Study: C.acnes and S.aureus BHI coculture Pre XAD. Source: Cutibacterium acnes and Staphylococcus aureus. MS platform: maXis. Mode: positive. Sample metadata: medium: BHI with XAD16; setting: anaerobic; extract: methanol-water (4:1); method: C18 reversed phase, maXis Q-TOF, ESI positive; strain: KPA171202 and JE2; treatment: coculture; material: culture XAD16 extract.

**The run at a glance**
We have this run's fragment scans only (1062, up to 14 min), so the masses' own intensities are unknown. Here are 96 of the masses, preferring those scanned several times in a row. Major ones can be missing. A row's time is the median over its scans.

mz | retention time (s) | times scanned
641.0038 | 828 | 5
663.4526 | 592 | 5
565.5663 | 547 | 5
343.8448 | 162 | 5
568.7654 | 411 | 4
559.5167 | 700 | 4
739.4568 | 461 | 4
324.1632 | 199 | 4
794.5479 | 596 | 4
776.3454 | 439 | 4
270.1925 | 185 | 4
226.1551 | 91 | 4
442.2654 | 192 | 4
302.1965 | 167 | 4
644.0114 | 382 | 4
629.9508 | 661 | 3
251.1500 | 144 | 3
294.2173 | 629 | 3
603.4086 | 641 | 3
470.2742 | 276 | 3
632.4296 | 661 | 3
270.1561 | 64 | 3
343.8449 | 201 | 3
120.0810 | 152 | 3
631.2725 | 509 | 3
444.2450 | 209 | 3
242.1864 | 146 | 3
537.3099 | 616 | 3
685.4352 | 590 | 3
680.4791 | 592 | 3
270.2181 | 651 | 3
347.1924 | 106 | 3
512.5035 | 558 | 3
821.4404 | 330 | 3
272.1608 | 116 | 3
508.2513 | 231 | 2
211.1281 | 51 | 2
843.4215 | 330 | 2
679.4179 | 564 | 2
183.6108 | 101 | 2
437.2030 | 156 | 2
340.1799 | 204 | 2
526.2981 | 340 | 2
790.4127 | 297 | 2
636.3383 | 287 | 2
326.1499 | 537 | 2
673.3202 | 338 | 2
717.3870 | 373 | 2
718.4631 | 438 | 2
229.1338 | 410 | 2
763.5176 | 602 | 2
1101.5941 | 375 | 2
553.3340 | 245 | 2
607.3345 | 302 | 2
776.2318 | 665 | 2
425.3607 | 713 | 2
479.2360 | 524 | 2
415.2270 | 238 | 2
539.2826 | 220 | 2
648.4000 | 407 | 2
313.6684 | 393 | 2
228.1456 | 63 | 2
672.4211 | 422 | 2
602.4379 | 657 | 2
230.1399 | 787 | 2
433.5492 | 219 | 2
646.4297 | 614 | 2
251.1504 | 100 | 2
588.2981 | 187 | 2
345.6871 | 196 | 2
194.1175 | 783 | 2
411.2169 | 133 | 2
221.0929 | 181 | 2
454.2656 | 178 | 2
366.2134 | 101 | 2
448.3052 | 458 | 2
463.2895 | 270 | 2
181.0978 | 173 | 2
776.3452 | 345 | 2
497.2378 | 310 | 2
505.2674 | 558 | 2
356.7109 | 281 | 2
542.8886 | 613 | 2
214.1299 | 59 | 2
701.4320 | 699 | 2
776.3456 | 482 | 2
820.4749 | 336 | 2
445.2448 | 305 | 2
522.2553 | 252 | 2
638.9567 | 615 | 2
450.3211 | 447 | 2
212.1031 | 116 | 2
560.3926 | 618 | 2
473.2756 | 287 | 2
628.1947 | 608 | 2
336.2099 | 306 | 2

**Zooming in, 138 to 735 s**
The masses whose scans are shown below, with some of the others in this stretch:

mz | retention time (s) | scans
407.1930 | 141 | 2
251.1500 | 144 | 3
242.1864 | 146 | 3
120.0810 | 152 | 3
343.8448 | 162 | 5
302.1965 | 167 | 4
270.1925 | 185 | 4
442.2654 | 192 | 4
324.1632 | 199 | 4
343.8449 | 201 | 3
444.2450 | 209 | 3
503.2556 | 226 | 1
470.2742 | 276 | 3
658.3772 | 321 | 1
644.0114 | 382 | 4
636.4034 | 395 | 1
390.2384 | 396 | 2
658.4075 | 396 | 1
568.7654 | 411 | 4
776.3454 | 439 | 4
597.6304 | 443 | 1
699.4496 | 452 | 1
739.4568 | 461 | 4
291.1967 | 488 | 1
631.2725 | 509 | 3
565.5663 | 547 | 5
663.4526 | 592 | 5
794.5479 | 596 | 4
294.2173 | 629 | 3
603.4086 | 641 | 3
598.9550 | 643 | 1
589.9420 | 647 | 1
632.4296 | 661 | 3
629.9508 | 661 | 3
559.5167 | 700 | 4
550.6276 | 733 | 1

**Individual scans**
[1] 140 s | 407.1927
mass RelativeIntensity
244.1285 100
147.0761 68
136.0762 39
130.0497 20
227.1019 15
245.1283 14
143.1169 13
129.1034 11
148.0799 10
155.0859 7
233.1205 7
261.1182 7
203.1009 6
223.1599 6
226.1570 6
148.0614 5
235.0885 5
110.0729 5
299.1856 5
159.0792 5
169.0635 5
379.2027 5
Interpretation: Ion formula probably C19H27N4O6+. Estimated probability 0.61.
Peak assignments: m/z 130.0497 C5H8NO3+ | m/z 136.0762 C8H10NO+ | m/z 143.1169 C7H15N2O+ | m/z 147.0761 C5H11N2O3+ | m/z 148.0614 C5H10NO4+ | m/z 155.0859 C12H11+ | m/z 227.1019 C10H15N2O4+ | m/z 244.1285 C10H18N3O4+ | m/z 245.1283 C14H17N2O2+ | m/z 261.1182 C9H17N4O5+
Candidates for C19H26N4O6 [M+H]+, with the chance of each: Tyr-Pro-Gln, NC(=O)CCC(NC(=O)C1CCCN1C(=O)C(N)Cc1ccc(O)cc1)C(=O)O, p=34% | CC(NC(=O)CNC(=O)C1CCCN1C(=O)C(N)Cc1ccc(O)cc1)C(=O)O (in silico), p=3% | other, p=63%

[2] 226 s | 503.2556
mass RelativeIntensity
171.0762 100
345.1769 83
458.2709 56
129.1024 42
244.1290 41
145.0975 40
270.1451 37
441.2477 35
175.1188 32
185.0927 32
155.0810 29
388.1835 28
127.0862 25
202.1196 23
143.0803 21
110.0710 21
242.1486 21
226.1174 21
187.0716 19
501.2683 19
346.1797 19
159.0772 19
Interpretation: Low-mass fragments fit 171.0762 C7H11N2O3+, 145.0975 C6H13N2O2+, 129.1024 C6H13N2O+, 110.0710 C5H8N3+. Often a marker: 110.0710 (histidine immonium); isomers are possible.

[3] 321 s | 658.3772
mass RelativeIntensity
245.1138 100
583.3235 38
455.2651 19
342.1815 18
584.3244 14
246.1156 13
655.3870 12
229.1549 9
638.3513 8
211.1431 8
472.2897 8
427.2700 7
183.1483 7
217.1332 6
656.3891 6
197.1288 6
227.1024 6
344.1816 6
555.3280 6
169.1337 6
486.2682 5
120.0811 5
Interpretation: Low-mass fragments fit 169.1337 C9H17N2O+, 120.0811 C8H10N+.

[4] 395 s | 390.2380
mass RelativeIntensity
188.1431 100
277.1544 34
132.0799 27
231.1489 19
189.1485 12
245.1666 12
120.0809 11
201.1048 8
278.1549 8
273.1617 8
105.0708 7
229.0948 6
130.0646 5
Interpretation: Ion formula probably C21H32N3O4+. Estimated probability 0.78.
Peak assignments: m/z 105.0708 C8H9+ | m/z 120.0809 C8H10N+ | m/z 130.0646 C9H8N+ | m/z 132.0799 C9H10N+ | m/z 188.1431 C13H18N+ | m/z 231.1489 C14H19N2O+ | m/z 277.1544 C15H21N2O3+

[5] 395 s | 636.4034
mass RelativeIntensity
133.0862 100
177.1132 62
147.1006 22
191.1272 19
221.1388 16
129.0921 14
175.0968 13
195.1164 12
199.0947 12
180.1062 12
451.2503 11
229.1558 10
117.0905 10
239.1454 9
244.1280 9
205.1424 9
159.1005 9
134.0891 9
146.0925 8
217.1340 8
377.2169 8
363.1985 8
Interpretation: Low-mass fragments fit 146.0925 C5H12N3O2+, 133.0862 C6H13O3+. Often a marker: 133.0862 (polyethylene glycol unit); isomers are possible.

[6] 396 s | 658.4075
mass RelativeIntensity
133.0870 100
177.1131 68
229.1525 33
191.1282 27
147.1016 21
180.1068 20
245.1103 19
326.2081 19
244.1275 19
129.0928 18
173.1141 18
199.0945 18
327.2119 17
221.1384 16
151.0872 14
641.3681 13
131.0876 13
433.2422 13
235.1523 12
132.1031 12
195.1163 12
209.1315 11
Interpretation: Low-mass fragments fit 151.0872 C8H11N2O+, 147.1016 C7H15O3+.

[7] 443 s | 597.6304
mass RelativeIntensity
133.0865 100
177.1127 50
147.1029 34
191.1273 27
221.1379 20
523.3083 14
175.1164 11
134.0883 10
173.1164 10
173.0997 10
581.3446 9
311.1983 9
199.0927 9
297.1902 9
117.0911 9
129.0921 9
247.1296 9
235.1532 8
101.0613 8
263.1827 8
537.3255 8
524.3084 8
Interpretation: Low-mass fragments fit 133.0865 C6H13O3+, 117.0911 C6H13O2+. Often a marker: 133.0865 (polyethylene glycol unit); isomers are possible.

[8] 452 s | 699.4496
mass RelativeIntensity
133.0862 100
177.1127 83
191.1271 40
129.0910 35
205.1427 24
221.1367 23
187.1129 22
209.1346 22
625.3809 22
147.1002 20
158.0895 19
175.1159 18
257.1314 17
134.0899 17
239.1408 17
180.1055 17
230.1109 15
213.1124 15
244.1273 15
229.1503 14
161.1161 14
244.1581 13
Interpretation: Low-mass fragments fit 133.0862 C6H13O3+, 129.0910 C7H13O2+. Often a marker: 133.0862 (polyethylene glycol unit); isomers are possible.

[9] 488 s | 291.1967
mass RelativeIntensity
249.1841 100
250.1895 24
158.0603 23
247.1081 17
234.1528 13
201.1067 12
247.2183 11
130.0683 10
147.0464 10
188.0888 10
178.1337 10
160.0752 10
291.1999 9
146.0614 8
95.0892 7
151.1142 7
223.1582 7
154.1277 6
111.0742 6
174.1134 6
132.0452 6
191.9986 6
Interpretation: Ion formula probably C18H27O3+. This scan alone may not settle the call. Much of the strong signal is not assigned to this ion.

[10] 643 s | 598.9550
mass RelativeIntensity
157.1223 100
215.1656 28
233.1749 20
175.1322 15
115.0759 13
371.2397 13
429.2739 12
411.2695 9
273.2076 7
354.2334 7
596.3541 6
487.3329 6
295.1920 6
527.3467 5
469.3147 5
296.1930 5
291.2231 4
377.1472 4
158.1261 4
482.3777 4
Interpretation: Low-mass fragments fit 157.1223 C9H17O2+, 115.0759 C6H11O2+.

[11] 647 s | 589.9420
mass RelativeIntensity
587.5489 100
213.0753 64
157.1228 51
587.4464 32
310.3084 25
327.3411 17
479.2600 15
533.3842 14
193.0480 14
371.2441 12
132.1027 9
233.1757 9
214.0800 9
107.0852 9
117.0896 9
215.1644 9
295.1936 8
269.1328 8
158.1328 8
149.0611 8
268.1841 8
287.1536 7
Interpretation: Low-mass fragments fit 157.1228 C9H17O2+, 107.0852 C8H11+.

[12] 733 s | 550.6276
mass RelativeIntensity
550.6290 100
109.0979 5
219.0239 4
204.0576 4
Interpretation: Ion formula probably C38H80N+.

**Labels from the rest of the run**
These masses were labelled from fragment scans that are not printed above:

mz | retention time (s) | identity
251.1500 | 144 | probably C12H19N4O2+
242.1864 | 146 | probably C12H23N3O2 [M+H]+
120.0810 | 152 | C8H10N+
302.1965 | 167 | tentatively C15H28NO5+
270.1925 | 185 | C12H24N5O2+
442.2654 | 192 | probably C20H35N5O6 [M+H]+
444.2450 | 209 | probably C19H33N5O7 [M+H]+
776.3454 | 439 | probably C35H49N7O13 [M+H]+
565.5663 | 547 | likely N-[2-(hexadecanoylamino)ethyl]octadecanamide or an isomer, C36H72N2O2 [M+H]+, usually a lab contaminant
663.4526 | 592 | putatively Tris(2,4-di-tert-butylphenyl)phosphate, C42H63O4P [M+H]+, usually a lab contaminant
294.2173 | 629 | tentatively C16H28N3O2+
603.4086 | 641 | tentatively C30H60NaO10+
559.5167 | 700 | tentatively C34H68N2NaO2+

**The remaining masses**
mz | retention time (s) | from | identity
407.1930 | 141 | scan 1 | tentatively C19H27N4O6+
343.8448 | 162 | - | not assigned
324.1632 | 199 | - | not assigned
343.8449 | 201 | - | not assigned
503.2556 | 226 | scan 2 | not assigned
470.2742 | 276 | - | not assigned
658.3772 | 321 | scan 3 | not assigned
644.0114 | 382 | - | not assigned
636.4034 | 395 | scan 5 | not assigned
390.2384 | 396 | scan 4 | tentatively C21H32N3O4+
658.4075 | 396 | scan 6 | not assigned
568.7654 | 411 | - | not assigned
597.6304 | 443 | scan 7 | not assigned
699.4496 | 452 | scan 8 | not assigned
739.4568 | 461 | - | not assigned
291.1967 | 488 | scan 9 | tentatively C18H27O3+ (the spectrum may be mixed)
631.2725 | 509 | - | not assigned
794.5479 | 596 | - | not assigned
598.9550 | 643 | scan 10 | not assigned
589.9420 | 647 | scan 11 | not assigned
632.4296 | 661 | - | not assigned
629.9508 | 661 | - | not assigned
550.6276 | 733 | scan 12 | tentatively C38H80N+